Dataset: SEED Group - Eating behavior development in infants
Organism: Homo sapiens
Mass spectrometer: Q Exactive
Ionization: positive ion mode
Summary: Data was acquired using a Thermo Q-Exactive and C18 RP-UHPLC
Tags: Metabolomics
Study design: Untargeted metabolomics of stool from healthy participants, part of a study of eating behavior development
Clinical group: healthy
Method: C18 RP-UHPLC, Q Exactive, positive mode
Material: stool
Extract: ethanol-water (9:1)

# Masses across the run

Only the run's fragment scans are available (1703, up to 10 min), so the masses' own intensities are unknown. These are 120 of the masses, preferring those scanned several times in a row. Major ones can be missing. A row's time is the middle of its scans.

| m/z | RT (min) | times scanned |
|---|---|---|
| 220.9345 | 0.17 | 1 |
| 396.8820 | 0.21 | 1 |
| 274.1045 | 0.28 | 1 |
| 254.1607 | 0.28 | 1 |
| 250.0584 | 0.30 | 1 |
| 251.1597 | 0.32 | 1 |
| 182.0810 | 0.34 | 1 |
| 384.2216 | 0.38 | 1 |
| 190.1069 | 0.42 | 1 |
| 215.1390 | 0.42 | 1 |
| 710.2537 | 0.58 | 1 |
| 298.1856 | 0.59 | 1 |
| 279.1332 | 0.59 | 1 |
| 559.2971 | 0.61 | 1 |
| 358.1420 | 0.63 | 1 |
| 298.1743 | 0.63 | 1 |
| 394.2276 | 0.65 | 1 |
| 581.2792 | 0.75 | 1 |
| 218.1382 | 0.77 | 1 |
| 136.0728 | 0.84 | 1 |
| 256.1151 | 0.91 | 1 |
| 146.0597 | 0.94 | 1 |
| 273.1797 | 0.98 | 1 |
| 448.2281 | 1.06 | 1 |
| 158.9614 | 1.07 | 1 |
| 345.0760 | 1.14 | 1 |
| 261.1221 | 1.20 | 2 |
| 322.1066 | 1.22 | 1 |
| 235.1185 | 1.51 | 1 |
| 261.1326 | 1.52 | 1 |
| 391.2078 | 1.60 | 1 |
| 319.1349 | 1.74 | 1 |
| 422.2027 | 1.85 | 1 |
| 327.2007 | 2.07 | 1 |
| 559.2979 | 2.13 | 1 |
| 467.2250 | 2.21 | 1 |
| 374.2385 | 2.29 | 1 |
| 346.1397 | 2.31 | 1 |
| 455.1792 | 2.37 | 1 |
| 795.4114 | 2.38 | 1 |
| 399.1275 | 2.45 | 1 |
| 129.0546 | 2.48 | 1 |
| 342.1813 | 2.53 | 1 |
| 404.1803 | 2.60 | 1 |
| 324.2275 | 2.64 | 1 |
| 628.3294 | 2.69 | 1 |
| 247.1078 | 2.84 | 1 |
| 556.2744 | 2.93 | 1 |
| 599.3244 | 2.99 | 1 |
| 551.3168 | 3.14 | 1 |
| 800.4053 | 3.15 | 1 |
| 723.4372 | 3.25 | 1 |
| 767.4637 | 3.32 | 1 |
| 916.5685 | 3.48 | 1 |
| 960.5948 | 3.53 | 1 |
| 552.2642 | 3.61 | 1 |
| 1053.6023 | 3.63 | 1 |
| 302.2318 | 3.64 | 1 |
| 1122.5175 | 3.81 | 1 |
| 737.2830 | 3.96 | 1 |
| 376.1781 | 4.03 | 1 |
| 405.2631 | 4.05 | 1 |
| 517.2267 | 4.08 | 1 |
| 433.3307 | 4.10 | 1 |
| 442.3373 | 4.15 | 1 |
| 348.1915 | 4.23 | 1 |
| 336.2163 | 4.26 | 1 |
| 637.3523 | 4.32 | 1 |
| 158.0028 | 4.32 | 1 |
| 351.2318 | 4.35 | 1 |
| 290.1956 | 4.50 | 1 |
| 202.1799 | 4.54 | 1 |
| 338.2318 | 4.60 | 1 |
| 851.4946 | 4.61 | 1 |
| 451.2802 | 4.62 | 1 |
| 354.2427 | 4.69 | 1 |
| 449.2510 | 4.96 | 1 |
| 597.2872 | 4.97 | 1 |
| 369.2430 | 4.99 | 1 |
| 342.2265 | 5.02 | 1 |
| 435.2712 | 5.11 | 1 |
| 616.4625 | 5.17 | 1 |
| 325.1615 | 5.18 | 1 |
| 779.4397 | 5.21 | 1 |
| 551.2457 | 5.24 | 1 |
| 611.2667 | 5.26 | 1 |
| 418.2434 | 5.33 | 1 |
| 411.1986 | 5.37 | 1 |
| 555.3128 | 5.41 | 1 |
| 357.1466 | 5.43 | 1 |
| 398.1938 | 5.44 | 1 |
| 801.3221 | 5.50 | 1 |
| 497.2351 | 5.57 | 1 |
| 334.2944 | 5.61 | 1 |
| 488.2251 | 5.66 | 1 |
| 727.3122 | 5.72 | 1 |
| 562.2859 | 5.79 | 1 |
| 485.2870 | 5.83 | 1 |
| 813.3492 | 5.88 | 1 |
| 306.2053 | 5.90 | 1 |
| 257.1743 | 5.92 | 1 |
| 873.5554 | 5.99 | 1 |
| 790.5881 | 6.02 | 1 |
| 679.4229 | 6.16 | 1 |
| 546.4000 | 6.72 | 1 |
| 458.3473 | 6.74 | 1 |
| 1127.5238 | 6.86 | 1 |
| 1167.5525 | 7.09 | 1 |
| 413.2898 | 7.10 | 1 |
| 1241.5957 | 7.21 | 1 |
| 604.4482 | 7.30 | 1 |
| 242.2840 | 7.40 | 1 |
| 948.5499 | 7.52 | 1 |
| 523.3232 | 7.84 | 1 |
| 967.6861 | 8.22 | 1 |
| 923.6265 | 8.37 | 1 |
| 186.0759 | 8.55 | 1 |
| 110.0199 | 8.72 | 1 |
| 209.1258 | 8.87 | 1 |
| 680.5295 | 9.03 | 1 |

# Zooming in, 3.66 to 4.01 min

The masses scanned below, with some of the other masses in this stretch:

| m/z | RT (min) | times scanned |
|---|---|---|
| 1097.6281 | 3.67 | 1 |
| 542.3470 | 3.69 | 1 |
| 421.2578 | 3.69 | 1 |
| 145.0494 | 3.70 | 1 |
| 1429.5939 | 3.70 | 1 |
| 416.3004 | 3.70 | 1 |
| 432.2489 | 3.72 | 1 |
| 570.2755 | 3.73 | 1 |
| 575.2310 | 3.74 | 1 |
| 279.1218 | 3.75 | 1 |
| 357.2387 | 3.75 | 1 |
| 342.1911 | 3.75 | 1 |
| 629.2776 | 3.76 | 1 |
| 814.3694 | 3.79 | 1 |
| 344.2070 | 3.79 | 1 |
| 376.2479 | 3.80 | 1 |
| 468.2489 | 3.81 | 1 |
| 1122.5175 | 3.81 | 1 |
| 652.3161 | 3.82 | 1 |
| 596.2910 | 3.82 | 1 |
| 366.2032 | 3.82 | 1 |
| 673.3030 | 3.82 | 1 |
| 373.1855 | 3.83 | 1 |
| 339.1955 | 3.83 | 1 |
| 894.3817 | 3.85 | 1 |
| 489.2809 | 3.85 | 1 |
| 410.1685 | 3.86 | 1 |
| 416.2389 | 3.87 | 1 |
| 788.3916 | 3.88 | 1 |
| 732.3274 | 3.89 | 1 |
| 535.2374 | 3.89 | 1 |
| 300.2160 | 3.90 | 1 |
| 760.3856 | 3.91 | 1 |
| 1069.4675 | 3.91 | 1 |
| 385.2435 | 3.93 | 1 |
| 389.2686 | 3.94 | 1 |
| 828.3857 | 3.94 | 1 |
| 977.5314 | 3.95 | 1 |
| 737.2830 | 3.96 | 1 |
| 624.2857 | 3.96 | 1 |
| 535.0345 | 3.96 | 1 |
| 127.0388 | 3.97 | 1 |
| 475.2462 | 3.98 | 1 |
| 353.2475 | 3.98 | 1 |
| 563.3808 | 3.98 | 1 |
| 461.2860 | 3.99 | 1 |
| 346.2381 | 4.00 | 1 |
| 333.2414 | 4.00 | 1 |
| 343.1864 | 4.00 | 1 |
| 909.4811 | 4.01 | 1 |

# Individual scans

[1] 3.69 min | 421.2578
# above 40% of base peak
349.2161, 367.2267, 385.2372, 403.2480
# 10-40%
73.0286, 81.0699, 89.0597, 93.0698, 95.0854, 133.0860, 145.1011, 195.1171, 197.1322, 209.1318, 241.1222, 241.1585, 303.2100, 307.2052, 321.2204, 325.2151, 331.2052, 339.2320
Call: The ion is C24H37O6+. Likely class: Steroids and steroid derivatives.
Peak assignments:
73.0286: C3H5O2+
81.0699: C6H9+
93.0698: C7H9+
95.0854: C7H11+
145.1011: C11H13+
195.1171: C15H15+
197.1322: C15H17+
209.1318: C16H17+
241.1585: C17H21O+
303.2100: C23H27+
307.2052: C22H27O+
321.2204: C23H29O+
325.2151: C22H29O2+
331.2052: C24H27O+
339.2320: C23H31O2+
349.2161: C24H29O2+
367.2267: C24H31O3+ (3 H2O lost)
385.2372: C24H33O4+ (2 H2O lost)
403.2480: C24H35O5+ (H2O lost)

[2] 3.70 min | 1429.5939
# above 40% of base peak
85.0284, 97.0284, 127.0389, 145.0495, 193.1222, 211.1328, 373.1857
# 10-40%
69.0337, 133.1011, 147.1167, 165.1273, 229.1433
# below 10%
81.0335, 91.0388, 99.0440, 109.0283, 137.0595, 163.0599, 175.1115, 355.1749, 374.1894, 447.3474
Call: By mass alone: 165.1273 C11H17O+, 147.1167 C11H15+, 145.0495 C6H9O4+, 127.0389 C6H7O3+, 97.0284 C5H5O2+, 85.0284 C4H5O2+, 69.0337 C4H5O+.

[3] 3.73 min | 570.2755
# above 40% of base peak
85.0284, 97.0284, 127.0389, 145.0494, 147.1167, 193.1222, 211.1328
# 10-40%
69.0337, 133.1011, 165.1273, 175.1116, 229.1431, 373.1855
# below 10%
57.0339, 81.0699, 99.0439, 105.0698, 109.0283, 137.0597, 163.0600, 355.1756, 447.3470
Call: Likely formula C24H40O14 ([M+NH4]+, ion C24H44NO14+).
Peak assignments:
57.0339: C3H5O+
69.0337: C4H5O+
81.0699: C6H9+
85.0284: C4H5O2+
97.0284: C5H5O2+
99.0439: C5H7O2+
105.0698: C8H9+
109.0283: C6H5O2+
127.0389: C6H7O3+
137.0597: C8H9O2+
145.0494: C6H9O4+
147.1167: C11H15+
163.0600: C6H11O5+
165.1273: C11H17O+
175.1116: C12H15O+
193.1222: C12H17O2+
211.1328: C12H19O3+
229.1431: C12H21O4+
373.1855: C18H29O8+

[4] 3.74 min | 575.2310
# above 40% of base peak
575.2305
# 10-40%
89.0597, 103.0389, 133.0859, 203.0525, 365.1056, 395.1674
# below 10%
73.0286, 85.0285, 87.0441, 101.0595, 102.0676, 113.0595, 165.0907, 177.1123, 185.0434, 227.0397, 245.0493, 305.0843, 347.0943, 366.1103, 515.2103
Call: Comes out with scan 3, and the two masses fit one molecule, C24H40O14, as [M+NH4]+ there and [M+Na]+ here. That would make the ion C24H40NaO14+.
Peak assignments:
73.0286: C3H5O2+
85.0285: C4H5O2+
87.0441: C4H7O2+
89.0597: C4H9O2+
101.0595: C5H9O2+
103.0389: C4H7O3+
113.0595: C6H9O2+
165.0907: C10H13O2+
177.1123: C8H17O4+
185.0434: C8H9O5+
203.0525: C6H12NaO6+
227.0397: C6H11O9+
245.0493: C6H13O10+
305.0843: C10H18NaO9+
347.0943: C12H20NaO10+
365.1056: C12H22NaO11+
395.1674: C18H28NaO8+
515.2103: C22H36NaO12+ (C2H4O2 lost)
575.2305: C24H40NaO14+ precursor

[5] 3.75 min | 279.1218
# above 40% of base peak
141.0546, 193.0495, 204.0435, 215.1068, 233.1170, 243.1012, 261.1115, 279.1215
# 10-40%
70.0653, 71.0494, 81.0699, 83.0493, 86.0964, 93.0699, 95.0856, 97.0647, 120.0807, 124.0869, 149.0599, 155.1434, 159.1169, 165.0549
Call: Ion C15H19O5+; neutral C15H18O5, RDBE 7; structure open.
Peak assignments:
71.0494: C4H7O+
81.0699: C6H9+
83.0493: C5H7O+
93.0699: C7H9+
95.0856: C7H11+
97.0647: C6H9O+
141.0546: C7H9O3+
149.0599: C9H9O2+
159.1169: C12H15+
165.0549: C9H9O3+
193.0495: C10H9O4+ (C5H10O lost)
215.1068: C14H15O2+ (CH2O2 + H2O lost)
233.1170: C14H17O3+ (CH2O2 lost)
243.1012: C15H15O3+ (2 H2O lost)
261.1115: C15H17O4+ (H2O lost)
279.1215: C15H19O5+ precursor

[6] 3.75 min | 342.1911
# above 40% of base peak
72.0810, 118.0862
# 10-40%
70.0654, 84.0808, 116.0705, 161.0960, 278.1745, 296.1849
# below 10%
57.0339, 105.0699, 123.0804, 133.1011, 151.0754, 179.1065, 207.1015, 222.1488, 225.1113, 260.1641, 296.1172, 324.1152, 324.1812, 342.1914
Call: The ion is C17H28NO6+. Likely class: Carboxylic acids and derivatives.
Peak assignments:
57.0339: C3H5O+
70.0654: C4H8N+
72.0810: C4H10N+
84.0808: C5H10N+
105.0699: C8H9+
116.0705: C5H10NO2+
118.0862: C5H12NO2+
123.0804: C8H11O+
151.0754: C9H11O2+
161.0960: C11H13O+
179.1065: C11H15O2+
207.1015: C12H15O3+
222.1488: C13H20NO2+
225.1113: C12H17O4+
260.1641: C16H22NO2+
278.1745: C16H24NO3+ (CH2O2 + H2O lost)
296.1849: C16H26NO4+ (CH2O2 lost)
324.1812: C17H26NO5+ (H2O lost)
342.1914: C17H28NO6+ precursor

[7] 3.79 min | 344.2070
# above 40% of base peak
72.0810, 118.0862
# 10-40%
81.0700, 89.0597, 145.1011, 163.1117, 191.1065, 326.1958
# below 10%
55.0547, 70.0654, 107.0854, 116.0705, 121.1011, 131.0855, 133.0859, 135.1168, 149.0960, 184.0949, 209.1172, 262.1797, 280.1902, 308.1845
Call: Likely formula C17H29NO6 ([M+H]+, ion C17H30NO6+). Likely class: Carboxylic acids and derivatives.
Peak assignments:
70.0654: C4H8N+
72.0810: C4H10N+
81.0700: C6H9+
89.0597: C4H9O2+
107.0854: C8H11+
116.0705: C5H10NO2+
118.0862: C5H12NO2+
121.1011: C9H13+
131.0855: C10H11+
145.1011: C11H13+
149.0960: C10H13O+
163.1117: C11H15O+
209.1172: C12H17O3+
262.1797: C16H24NO2+
280.1902: C16H26NO3+ (CH2O2 + H2O lost)
308.1845: C17H26NO4+ (2 H2O lost)
326.1958: C17H28NO5+ (H2O lost)

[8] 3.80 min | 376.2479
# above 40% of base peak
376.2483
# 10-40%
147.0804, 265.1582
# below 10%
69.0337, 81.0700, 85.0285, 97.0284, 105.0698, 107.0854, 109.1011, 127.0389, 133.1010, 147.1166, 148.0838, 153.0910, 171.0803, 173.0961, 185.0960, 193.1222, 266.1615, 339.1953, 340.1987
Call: Best ion formula, uncertain: C22H34NO4+. Likely class: Steroids and steroid derivatives.
Peak assignments:
69.0337: C4H5O+
81.0700: C6H9+
85.0285: C4H5O2+
97.0284: C5H5O2+
105.0698: C8H9+
107.0854: C8H11+
109.1011: C8H13+
127.0389: C6H7O3+
147.0804: C10H11O+
147.1166: C11H15+
153.0910: C9H13O2+
171.0803: C12H11O+
173.0961: C12H13O+
185.0960: C13H13O+
193.1222: C12H17O2+
265.1582: C19H21O+
376.2483: C22H34NO4+ precursor
Chance of each structure for C22H30O4 [M+NH4]+:
Canrenoic acid, CC12CCC(=O)C=C1C=CC1C2CCC2(C)C1CCC2(O)CCC(=O)O: 0.10
CC1CC2C3CCC4=CC(=O)C=CC4(C)C3CCC2(C)C1(O)C(=O)CO: 0.07
none of these: 0.83

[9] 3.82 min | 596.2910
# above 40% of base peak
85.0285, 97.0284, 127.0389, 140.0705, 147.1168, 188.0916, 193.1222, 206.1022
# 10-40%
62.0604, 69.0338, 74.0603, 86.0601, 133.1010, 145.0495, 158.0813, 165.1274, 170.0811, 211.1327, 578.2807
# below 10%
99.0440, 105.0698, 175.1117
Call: Best ion formula, uncertain: C26H46NO14+.
Peak assignments:
62.0604: C2H8NO+
69.0338: C4H5O+
74.0603: C3H8NO+
85.0285: C4H5O2+
86.0601: C4H8NO+
97.0284: C5H5O2+
99.0440: C5H7O2+
105.0698: C8H9+
127.0389: C6H7O3+
140.0705: C7H10NO2+
145.0495: C6H9O4+
147.1168: C11H15+
158.0813: C7H12NO3+
165.1274: C11H17O+
170.0811: C8H12NO3+
175.1117: C12H15O+
188.0916: C8H14NO4+
193.1222: C12H17O2+
206.1022: C8H16NO5+
211.1327: C12H19O3+
578.2807: C26H44NO13+ (H2O lost)

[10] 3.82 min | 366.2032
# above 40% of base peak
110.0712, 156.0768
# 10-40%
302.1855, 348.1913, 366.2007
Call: Likely formula C18H27N3O5 ([M+H]+, ion C18H28N3O5+). Likely class: Carboxylic acids and derivatives.
Peak assignments:
110.0712: C5H8N3+
156.0768: C6H10N3O2+
302.1855: C17H24N3O2+ (CH2O2 + H2O lost)
348.1913: C18H26N3O4+ (H2O lost)
366.2007: C18H28N3O5+ precursor

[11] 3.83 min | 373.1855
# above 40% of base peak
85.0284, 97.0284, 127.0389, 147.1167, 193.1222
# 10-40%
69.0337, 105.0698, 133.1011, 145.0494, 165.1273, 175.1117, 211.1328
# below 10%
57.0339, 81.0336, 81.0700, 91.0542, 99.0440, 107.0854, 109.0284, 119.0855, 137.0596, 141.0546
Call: The ion is C18H29O8+.
Peak assignments:
57.0339: C3H5O+
69.0337: C4H5O+
81.0336: C5H5O+
81.0700: C6H9+
85.0284: C4H5O2+
91.0542: C7H7+
97.0284: C5H5O2+
99.0440: C5H7O2+
105.0698: C8H9+
107.0854: C8H11+
109.0284: C6H5O2+
119.0855: C9H11+
127.0389: C6H7O3+
137.0596: C8H9O2+
141.0546: C7H9O3+
145.0494: C6H9O4+
147.1167: C11H15+
165.1273: C11H17O+
175.1117: C12H15O+
193.1222: C12H17O2+
211.1328: C12H19O3+

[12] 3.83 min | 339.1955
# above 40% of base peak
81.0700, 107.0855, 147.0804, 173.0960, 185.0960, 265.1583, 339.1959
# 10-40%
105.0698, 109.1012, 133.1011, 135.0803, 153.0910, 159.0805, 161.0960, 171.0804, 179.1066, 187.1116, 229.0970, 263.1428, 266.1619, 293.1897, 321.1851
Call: The ion is C22H27O3+.
Peak assignments:
81.0700: C6H9+
105.0698: C8H9+
107.0855: C8H11+
109.1012: C8H13+
135.0803: C9H11O+
147.0804: C10H11O+
153.0910: C9H13O2+
159.0805: C11H11O+
161.0960: C11H13O+
171.0804: C12H11O+
173.0960: C12H13O+
179.1066: C11H15O2+
185.0960: C13H13O+
187.1116: C13H15O+
263.1428: C19H19O+ (C3H8O2 lost)
265.1583: C19H21O+ (C3H6O2 lost)
293.1897: C21H25O+ (CH2O2 lost)
321.1851: C22H25O2+ (H2O lost)
339.1959: C22H27O3+ precursor

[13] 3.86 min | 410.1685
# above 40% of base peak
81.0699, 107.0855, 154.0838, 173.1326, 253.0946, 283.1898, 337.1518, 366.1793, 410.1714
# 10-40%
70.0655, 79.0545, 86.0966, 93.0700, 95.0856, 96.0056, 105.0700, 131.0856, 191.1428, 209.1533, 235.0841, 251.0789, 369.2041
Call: Comes out with scan 10, and the two masses fit one molecule, C18H27N3O5, as [M+H]+ there and [M+2Na-H]+ here. Going by this scan only: Tentative formulas, best first: C20H25N3NaO5+, score 0.14. Precursor loses CO2 to 366.1793. By mass alone: 173.1326 C13H17+, 131.0856 C10H11+, 107.0855 C8H11+, 105.0700 C8H9+, 95.0856 C7H11+, 93.0700 C7H9+, 86.0966 C5H12N+, 81.0699 C6H9+, 79.0545 C6H7+, 70.0655 C4H8N+. Often a marker: 86.0966 (leucine or isoleucine immonium), 70.0655 (proline immonium); isomers are possible.

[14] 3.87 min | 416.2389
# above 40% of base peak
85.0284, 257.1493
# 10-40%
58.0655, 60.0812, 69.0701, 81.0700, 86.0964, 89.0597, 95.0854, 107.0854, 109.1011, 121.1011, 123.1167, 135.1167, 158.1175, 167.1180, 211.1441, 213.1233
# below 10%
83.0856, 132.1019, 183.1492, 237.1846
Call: Tentative formulas, best first: C19H34N3O7+, score 0.66. The first would be C19H33N3O7 as [M+H]+. If C19H34N3O7+: fragments: 257.1493 C12H21N2O4+, 237.1846 C15H25O2+, 213.1233 C10H17N2O3+, 211.1441 C11H19N2O2+, 183.1492 C10H19N2O+, 167.1180 C9H15N2O+, 158.1175 C8H16NO2+, 135.1167 C10H15+, 132.1019 C6H14NO2+, 123.1167 C9H15+, 121.1011 C9H13+, 109.1011 C8H13+, 107.0854 C8H11+, 95.0854 C7H11+, 89.0597 C4H9O2+, 86.0964 C5H12N+, 85.0284 C4H5O2+, 83.0856 C6H11+, 81.0700 C6H9+, 69.0701 C5H9+, 60.0812 C3H10N+, 58.0655 C3H8N+.

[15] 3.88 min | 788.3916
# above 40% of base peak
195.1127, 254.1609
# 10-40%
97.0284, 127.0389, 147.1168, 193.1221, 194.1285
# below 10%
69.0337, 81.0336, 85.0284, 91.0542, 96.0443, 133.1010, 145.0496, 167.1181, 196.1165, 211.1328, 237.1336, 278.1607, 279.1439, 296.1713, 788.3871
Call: By mass alone: 147.1168 C11H15+, 127.0389 C6H7O3+, 97.0284 C5H5O2+, 96.0443 C5H6NO+, 85.0284 C4H5O2+, 81.0336 C5H5O+, 69.0337 C4H5O+.

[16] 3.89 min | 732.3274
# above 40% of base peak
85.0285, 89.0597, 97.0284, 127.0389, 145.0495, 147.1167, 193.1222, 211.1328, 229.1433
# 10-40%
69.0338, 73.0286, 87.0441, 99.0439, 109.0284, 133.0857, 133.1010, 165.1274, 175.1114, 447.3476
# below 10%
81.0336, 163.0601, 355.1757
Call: Likely formula C30H50O19 ([M+NH4]+, ion C30H54NO19+).
Peak assignments:
69.0338: C4H5O+
73.0286: C3H5O2+
81.0336: C5H5O+
85.0285: C4H5O2+
87.0441: C4H7O2+
89.0597: C4H9O2+
97.0284: C5H5O2+
99.0439: C5H7O2+
109.0284: C6H5O2+
127.0389: C6H7O3+
145.0495: C6H9O4+
147.1167: C11H15+
163.0601: C6H11O5+
165.1274: C11H17O+
175.1114: C12H15O+
193.1222: C12H17O2+
211.1328: C12H19O3+
229.1433: C12H21O4+
355.1757: C18H27O7+

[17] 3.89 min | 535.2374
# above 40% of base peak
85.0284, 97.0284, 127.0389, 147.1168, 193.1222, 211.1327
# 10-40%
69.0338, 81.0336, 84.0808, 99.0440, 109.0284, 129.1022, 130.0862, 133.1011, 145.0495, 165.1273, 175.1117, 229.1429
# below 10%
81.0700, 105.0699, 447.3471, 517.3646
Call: Precursor loses C12H20O10 to 211.1327. By mass alone: 165.1273 C11H17O+, 147.1168 C11H15+, 145.0495 C6H9O4+, 130.0862 C6H12NO2+, 129.1022 C6H13N2O+, 127.0389 C6H7O3+, 109.0284 C6H5O2+, 105.0699 C8H9+, 99.0440 C5H7O2+, 97.0284 C5H5O2+, 85.0284 C4H5O2+, 84.0808 C5H10N+, 81.0700 C6H9+, 81.0336 C5H5O+, 69.0338 C4H5O+. Often a marker: 84.0808 (lysine or pipecolate immonium); isomers are possible.

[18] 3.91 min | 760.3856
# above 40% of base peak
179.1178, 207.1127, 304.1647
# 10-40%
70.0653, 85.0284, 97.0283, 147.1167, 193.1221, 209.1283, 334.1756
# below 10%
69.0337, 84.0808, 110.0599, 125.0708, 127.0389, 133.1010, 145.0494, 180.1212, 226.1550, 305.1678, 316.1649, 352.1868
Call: By mass alone: 147.1167 C11H15+, 127.0389 C6H7O3+, 125.0708 C6H9N2O+, 110.0599 C6H8NO+, 97.0283 C5H5O2+, 85.0284 C4H5O2+, 70.0653 C4H8N+.

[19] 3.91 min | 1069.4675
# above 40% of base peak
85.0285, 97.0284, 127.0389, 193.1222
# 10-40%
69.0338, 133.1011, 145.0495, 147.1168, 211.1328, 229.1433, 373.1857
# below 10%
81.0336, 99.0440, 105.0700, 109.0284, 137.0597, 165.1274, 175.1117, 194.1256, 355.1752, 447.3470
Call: By mass alone: 165.1274 C11H17O+, 147.1168 C11H15+, 145.0495 C6H9O4+, 127.0389 C6H7O3+, 97.0284 C5H5O2+, 85.0285 C4H5O2+, 69.0338 C4H5O+.

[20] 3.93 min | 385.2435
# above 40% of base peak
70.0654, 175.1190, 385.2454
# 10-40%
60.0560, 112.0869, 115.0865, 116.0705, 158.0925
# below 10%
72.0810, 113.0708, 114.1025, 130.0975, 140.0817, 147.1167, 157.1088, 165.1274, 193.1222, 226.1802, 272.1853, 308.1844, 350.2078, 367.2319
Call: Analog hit: FA 11:1 amide of arginine | [M+H]+ | delta +43.9898 | +CO2. Ion C18H33N4O5+, neutral C18H32N4O5. The formula is firmer than the structure.
Peak assignments:
70.0654: C4H8N+
72.0810: C4H10N+
112.0869: C5H10N3+
113.0708: C5H9N2O+
114.1025: C5H12N3+
115.0865: C5H11N2O+
116.0705: C5H10NO2+
130.0975: C5H12N3O+
140.0817: C6H10N3O+
157.1088: C6H13N4O+
158.0925: C6H12N3O2+
175.1190: C6H15N4O2+
193.1222: C12H17O2+
385.2454: C18H33N4O5+ precursor

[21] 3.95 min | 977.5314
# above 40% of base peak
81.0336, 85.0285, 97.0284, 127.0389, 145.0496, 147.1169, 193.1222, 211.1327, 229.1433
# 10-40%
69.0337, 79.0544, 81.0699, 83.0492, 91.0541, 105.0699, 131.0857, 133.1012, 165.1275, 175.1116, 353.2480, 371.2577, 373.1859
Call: The ion is C48H81O20+.
Peak assignments:
69.0337: C4H5O+
79.0544: C6H7+
81.0336: C5H5O+
81.0699: C6H9+
83.0492: C5H7O+
85.0285: C4H5O2+
91.0541: C7H7+
97.0284: C5H5O2+
105.0699: C8H9+
127.0389: C6H7O3+
131.0857: C10H11+
145.0496: C6H9O4+
147.1169: C11H15+
165.1275: C11H17O+
175.1116: C12H15O+
193.1222: C12H17O2+
211.1327: C12H19O3+
229.1433: C12H21O4+
353.2480: C24H33O2+
371.2577: C24H35O3+
373.1859: C18H29O8+

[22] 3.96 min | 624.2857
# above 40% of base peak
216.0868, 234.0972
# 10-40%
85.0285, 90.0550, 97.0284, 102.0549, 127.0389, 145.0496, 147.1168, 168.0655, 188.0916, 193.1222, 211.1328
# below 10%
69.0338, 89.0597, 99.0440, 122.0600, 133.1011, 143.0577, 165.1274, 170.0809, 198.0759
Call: The ion is C27H46NO15+.
Peak assignments:
69.0338: C4H5O+
85.0285: C4H5O2+
89.0597: C4H9O2+
90.0550: C3H8NO2+
97.0284: C5H5O2+
99.0440: C5H7O2+
102.0549: C4H8NO2+
122.0600: C7H8NO+
127.0389: C6H7O3+
145.0496: C6H9O4+
147.1168: C11H15+
165.1274: C11H17O+
168.0655: C8H10NO3+
170.0809: C8H12NO3+
188.0916: C8H14NO4+
193.1222: C12H17O2+
198.0759: C9H12NO4+
211.1328: C12H19O3+
216.0868: C9H14NO5+
234.0972: C9H16NO6+

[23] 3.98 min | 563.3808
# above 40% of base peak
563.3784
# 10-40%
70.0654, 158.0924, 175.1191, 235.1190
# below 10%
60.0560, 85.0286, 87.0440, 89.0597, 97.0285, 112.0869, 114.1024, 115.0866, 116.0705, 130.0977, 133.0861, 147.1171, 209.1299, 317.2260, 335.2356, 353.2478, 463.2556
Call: Best ion formula, uncertain: C30H51N4O6+. This ion alone may not settle the call.
Peak assignments:
70.0654: C4H8N+
85.0286: C4H5O2+
87.0440: C4H7O2+
97.0285: C5H5O2+
112.0869: C5H10N3+
114.1024: C5H12N3+
115.0866: C5H11N2O+
116.0705: C5H10NO2+
130.0977: C5H12N3O+
147.1171: C11H15+
158.0924: C6H12N3O2+
175.1191: C6H15N4O2+
235.1190: C11H15N4O2+
353.2478: C24H33O2+
463.2556: C23H35N4O6+
563.3784: C30H51N4O6+ precursor

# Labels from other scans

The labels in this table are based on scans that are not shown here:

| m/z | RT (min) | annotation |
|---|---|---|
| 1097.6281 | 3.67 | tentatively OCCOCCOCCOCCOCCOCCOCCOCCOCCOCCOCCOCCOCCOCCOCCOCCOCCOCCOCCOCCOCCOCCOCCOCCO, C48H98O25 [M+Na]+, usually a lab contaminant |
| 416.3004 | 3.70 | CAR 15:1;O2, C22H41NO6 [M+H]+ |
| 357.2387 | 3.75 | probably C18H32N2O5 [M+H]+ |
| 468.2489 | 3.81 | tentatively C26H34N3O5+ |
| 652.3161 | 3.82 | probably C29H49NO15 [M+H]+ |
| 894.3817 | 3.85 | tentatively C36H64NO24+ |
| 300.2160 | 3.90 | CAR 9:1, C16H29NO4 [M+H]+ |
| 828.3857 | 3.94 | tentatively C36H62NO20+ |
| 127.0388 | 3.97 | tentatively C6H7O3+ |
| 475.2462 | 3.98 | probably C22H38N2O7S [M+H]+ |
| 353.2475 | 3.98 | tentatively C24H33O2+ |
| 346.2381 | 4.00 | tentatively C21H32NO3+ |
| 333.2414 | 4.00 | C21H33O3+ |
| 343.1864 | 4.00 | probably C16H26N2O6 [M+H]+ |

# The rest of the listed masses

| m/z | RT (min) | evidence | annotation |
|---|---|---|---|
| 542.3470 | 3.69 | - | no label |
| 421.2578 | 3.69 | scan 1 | C24H37O6+ |
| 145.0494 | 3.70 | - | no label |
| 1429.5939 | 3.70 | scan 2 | no label |
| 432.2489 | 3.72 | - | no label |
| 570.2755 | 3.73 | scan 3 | probably C24H40O14 [M+NH4]+ |
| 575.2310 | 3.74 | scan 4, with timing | probably [M+Na]+ of the molecule that gives 570.2755 (C24H40O14) |
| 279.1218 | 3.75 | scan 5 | C15H19O5+ |
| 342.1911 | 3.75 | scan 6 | C17H28NO6+ |
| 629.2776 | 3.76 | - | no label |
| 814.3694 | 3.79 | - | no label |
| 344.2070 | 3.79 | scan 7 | probably C17H29NO6 [M+H]+ |
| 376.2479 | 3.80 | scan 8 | tentatively C22H34NO4+ |
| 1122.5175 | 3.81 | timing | probably [2M+NH4]+ of the molecule that gives 570.2755 (C24H40O14) |
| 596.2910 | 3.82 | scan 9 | tentatively C26H46NO14+ |
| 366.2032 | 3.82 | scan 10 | probably C18H27N3O5 [M+H]+ |
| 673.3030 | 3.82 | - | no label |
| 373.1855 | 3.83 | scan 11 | C18H29O8+ |
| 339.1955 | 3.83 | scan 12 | C22H27O3+ |
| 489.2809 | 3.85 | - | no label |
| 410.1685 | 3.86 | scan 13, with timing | probably [M+2Na-H]+ of the molecule that gives 366.2032 (C18H27N3O5) |
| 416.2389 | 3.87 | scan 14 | no label |
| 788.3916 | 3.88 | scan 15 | no label |
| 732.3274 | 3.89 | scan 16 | probably C30H50O19 [M+NH4]+ |
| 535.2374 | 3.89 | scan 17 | no label |
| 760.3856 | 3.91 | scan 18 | no label |
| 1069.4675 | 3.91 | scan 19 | no label |
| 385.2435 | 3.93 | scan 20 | probably C18H32N4O5 [M+H]+ |
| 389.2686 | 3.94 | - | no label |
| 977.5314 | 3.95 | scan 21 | C48H81O20+ |
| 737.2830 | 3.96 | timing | probably [M+Na]+ of the molecule that gives 732.3274 (C30H50O19) |
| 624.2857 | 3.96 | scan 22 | C27H46NO15+ |
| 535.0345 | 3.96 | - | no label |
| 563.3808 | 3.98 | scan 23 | tentatively C30H51N4O6+ |
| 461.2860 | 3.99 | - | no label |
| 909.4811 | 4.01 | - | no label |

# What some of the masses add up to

- At 3.73 min, 3 masses probably come from one molecule, C24H40O14: 570.2755 [M+NH4]+, 575.2310 [M+Na]+ and 1122.5175 [2M+NH4]+.
- At 3.82 min, 2 masses probably come from one molecule, C18H27N3O5: 366.2032 [M+H]+ and 410.1685 [M+2Na-H]+.
- At 3.89 min, 2 masses probably come from one molecule, C30H50O19: 732.3274 [M+NH4]+ and 737.2830 [M+Na]+.